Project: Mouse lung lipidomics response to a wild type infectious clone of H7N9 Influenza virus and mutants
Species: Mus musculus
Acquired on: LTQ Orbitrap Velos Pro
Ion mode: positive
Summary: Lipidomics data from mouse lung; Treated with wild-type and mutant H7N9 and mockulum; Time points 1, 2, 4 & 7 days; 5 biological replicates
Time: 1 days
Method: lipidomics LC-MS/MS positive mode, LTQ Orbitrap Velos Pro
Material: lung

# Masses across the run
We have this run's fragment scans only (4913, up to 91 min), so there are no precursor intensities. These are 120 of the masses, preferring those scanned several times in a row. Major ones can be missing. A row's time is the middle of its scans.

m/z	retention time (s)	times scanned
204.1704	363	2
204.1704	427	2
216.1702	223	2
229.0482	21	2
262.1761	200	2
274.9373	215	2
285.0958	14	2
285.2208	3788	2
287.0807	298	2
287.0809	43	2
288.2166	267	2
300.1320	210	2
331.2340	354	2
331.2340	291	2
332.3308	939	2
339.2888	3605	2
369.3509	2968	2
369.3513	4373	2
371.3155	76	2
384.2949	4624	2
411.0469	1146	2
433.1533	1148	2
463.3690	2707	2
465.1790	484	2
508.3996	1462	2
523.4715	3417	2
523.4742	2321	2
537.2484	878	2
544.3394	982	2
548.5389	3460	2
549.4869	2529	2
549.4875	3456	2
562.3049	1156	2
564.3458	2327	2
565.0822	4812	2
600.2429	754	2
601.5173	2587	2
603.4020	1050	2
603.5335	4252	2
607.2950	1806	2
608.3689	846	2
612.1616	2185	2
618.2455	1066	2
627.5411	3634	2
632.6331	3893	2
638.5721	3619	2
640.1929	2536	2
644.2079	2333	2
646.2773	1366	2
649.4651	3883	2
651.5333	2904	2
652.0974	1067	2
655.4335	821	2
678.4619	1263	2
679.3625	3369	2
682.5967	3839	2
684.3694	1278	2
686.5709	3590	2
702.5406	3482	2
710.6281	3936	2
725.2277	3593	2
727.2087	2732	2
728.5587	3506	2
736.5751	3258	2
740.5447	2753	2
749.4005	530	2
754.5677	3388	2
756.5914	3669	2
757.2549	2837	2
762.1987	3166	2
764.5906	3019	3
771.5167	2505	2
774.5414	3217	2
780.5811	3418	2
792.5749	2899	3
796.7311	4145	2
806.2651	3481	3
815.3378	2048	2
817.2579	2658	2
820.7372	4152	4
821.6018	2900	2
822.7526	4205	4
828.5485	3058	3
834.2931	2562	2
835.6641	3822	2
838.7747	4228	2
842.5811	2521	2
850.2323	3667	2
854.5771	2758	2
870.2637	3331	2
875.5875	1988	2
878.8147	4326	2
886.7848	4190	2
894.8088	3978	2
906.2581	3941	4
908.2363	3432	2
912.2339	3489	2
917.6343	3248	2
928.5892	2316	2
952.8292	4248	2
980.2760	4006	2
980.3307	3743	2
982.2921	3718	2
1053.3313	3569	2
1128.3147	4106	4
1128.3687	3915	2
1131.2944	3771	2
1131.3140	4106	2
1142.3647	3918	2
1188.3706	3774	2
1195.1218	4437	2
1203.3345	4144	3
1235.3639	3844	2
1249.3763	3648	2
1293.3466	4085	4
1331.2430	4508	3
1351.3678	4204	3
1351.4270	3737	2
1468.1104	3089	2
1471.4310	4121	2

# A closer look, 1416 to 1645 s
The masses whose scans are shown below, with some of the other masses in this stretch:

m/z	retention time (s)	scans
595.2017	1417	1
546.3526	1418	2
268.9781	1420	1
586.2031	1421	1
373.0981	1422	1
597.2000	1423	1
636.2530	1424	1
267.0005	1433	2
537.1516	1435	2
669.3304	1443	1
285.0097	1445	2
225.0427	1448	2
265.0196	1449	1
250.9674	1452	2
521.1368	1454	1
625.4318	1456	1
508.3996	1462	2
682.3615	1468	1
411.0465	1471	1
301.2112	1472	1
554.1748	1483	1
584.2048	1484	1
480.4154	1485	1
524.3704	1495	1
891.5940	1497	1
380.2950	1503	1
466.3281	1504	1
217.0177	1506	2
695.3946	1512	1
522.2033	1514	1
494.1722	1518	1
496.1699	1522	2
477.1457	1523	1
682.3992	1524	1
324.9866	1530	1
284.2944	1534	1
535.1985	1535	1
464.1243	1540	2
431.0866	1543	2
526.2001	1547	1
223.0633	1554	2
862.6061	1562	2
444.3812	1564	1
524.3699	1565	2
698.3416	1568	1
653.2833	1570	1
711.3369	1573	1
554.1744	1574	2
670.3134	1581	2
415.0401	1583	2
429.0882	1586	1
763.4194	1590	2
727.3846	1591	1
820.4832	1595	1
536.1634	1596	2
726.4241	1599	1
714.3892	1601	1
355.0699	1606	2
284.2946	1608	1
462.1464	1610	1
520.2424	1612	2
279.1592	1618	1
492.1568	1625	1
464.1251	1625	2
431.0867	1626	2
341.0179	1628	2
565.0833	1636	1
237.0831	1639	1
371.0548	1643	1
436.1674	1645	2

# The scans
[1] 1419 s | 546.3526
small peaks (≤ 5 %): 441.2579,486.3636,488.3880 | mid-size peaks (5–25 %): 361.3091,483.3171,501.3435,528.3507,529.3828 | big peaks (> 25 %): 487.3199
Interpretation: A weak lead: LPC 18:0, C26H54NO7P, [M+Na]+. A better scan would help confirm this.
Peak assignments:
- 487.3199: C26H48O6P+

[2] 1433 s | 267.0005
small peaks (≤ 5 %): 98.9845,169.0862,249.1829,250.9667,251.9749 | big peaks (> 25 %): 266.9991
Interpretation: Reads as inorganic or metal-containing ion. A better scan would help confirm this.

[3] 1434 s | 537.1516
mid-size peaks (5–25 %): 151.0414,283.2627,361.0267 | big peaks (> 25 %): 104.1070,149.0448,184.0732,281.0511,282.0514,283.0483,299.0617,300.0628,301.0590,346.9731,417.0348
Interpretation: Fragments with one fitting formula: 104.1070 C5H14NO+.

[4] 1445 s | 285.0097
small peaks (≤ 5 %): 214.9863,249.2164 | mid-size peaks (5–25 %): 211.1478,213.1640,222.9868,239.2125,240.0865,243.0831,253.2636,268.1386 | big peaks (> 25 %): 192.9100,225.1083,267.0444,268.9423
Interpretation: Reads as inorganic or metal-containing ion. A better scan would help confirm this.

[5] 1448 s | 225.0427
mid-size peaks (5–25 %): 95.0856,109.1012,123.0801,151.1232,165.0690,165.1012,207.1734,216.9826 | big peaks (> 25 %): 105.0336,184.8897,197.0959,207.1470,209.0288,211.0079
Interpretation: Unknown.

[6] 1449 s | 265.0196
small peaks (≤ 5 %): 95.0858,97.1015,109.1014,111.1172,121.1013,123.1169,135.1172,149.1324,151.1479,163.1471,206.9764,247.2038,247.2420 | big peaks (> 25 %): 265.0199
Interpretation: Unassigned.

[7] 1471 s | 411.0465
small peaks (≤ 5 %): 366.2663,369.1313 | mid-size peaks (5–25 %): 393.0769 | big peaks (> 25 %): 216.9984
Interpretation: Tentative formulas, best first: C18H16ClO9+, score 0.28.

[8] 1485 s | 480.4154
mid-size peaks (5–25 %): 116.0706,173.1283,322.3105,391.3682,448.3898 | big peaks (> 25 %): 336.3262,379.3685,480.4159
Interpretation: Tentative formulas, best first: C28H54N3O3+, score 0.73. The first would be C28H53N3O3 as [M+H]+. Assuming C28H54N3O3+: fragments: 448.3898 C27H50N3O2+, 391.3682 C25H47N2O+, 379.3685 C24H47N2O+, 336.3262 C22H42NO+, 322.3105 C21H40NO+, 173.1283 C8H17N2O2+, 116.0706 C5H10NO2+.

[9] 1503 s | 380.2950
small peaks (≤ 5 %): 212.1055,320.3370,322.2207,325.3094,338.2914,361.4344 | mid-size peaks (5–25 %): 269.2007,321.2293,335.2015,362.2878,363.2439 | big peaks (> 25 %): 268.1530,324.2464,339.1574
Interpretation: Tentative composition C26H38NO+. A better scan would help confirm this. Some main peaks are unassigned, so the spectrum may be mixed.

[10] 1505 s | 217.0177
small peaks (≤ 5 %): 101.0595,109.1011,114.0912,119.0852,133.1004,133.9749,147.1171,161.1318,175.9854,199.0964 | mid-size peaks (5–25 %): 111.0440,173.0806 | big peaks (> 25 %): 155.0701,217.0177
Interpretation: Fragments with one fitting formula: 111.0440 C6H7O2+.

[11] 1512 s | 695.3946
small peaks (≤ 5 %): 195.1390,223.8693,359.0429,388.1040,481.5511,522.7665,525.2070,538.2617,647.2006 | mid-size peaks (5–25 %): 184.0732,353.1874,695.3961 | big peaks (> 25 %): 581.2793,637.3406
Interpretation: Tentative formulas, best first: C32H59N2O14+, score 0.21.

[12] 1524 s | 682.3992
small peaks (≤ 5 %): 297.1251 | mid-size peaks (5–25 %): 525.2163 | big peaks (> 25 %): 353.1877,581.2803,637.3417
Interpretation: Losses from the precursor: C2H7N to 637.3417.

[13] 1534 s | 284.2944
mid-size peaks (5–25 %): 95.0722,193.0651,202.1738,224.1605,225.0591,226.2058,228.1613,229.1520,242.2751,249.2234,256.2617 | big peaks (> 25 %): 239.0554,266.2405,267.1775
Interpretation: Tentative composition C18H38NO+. Some main peaks are unassigned, so the spectrum may be mixed.

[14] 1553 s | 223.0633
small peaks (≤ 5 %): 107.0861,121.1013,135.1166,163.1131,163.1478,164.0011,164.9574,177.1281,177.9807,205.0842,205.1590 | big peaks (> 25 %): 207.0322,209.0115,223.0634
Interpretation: Reads as siloxane background ion.

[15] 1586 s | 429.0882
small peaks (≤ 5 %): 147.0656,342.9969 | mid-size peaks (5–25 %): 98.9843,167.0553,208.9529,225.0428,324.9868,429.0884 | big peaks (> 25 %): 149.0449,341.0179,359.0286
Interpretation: Reads as siloxane background ion.

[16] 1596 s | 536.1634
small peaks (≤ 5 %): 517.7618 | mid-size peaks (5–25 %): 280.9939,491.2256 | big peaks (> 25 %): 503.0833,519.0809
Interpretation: Reads as siloxane background ion. A better scan would help confirm this.

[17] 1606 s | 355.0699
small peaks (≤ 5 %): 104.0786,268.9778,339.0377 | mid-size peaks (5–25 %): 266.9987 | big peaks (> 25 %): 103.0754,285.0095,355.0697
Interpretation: Reads as siloxane background ion.

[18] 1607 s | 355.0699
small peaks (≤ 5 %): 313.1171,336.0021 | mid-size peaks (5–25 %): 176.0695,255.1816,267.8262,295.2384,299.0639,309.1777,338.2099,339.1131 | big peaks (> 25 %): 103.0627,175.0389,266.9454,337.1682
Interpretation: Reads as siloxane background ion. A better scan would help confirm this.

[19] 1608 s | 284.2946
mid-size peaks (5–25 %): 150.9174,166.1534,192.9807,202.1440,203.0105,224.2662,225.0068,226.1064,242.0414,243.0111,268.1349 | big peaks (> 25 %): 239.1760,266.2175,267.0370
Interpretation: Tentative composition C18H38NO+. Some main peaks are unassigned, so the spectrum may be mixed.

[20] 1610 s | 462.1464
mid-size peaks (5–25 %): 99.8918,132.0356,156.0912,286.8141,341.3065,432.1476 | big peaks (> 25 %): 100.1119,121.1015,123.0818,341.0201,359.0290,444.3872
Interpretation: Fragments with one fitting formula: 121.1015 C9H13+, 100.1119 C6H14N+.

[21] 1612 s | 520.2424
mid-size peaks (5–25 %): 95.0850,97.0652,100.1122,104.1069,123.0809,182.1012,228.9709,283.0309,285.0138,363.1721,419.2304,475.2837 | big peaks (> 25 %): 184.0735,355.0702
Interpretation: Reads as siloxane background ion.

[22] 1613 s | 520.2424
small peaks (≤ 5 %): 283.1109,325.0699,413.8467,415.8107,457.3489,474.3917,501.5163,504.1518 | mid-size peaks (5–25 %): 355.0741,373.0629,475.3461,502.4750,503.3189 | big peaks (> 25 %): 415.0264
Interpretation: Reads as siloxane background ion. A better scan would help confirm this.

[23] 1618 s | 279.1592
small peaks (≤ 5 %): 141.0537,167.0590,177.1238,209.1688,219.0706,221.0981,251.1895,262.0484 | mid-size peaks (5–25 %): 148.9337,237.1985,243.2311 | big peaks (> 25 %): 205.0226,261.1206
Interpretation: Tentative composition C16H23O4+. A better scan would help confirm this. Some main peaks are unassigned, so the spectrum may be mixed.

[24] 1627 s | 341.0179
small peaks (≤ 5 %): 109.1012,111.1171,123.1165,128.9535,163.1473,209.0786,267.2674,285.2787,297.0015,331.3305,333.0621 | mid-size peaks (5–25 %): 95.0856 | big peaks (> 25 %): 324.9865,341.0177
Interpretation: Tentative formulas, best first: C10H15O9P2+, score 0.30. Fragments with one fitting formula: 123.1165 C9H15+, 109.1012 C8H13+, 95.0856 C7H11+.

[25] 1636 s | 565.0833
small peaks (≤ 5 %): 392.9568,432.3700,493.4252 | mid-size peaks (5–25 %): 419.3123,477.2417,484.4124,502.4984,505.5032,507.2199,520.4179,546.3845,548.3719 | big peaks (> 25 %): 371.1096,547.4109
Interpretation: [M+H]+ of C16H26N2O16P2; a weak lead is dTDP-D-glucose, Cc1cn(C2CC(O)C(COP(=O)(O)OP(=O)(O)OC3OC(CO)C(O)C(O)C3O)O2)c(=O)[nH]c1=O or something close to it.
Peak assignments:
- 392.9568: C3H11N2O16P2+

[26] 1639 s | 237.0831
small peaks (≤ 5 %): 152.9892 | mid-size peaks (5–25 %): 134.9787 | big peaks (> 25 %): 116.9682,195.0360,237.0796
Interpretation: Reads as inorganic or metal-containing ion.

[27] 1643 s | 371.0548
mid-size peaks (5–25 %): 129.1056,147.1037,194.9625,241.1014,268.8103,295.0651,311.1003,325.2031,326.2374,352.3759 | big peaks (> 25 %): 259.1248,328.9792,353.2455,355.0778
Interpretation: Reads as metal adduct ion. A better scan would help confirm this.

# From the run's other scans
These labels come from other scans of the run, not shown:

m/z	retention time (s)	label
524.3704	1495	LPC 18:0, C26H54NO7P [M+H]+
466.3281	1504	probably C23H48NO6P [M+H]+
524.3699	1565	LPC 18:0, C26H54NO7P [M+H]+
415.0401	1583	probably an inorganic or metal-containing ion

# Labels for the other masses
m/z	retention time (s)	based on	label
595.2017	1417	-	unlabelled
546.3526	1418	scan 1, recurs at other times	tentatively LPC 18:0, C26H54NO7P [M+Na]+ (perhaps background, or a peak's tail)
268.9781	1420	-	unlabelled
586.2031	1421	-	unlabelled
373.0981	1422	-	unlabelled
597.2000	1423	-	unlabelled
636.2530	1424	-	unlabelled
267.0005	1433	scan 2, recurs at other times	probably an inorganic or metal-containing ion (perhaps background, or a peak's tail)
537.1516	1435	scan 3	unlabelled
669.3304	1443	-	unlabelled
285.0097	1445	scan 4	probably an inorganic or metal-containing ion
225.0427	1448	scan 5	unlabelled
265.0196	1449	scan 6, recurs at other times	unlabelled (perhaps background, or a peak's tail)
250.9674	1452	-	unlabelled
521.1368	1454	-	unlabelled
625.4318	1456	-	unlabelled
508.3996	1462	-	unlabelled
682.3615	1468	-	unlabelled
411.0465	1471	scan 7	unlabelled
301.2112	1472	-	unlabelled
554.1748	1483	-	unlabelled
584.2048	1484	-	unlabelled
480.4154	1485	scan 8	unlabelled
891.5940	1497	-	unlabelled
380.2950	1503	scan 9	tentatively C26H38NO+ (the spectrum may be mixed)
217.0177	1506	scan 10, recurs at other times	unlabelled (perhaps background, or a peak's tail)
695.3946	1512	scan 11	unlabelled
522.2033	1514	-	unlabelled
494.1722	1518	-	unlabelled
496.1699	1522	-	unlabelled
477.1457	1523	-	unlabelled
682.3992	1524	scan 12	unlabelled
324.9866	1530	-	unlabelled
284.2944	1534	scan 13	tentatively C18H38NO+ (the spectrum may be mixed)
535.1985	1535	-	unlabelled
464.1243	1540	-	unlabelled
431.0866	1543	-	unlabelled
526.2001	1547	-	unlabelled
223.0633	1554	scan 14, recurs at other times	probably a siloxane background ion (perhaps background, or a peak's tail)
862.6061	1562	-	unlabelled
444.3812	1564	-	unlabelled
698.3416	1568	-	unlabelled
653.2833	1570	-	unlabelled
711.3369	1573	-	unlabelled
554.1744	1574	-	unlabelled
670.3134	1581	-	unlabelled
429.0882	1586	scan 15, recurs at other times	probably a siloxane background ion (perhaps background, or a peak's tail)
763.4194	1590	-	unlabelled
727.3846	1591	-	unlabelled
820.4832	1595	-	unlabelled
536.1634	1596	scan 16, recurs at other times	probably a siloxane background ion (perhaps background, or a peak's tail)
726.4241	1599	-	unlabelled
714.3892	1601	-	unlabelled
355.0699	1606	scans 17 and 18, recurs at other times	probably a siloxane background ion (perhaps background, or a peak's tail)
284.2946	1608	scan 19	tentatively C18H38NO+ (the spectrum may be mixed)
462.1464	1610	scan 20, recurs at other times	unlabelled (perhaps background, or a peak's tail)
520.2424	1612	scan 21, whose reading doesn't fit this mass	unlabelled
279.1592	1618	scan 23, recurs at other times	tentatively C16H23O4+ (the spectrum may be mixed) (perhaps background, or a peak's tail)
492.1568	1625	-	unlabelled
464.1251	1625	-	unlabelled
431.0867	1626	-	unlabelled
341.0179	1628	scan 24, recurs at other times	unlabelled (perhaps background, or a peak's tail)
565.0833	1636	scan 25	tentatively dTDP-D-glucose or an isomer, C16H26N2O16P2 [M+H]+
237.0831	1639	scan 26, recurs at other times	probably an inorganic or metal-containing ion (perhaps background, or a peak's tail)
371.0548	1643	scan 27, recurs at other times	probably a metal adduct ion (perhaps background, or a peak's tail)
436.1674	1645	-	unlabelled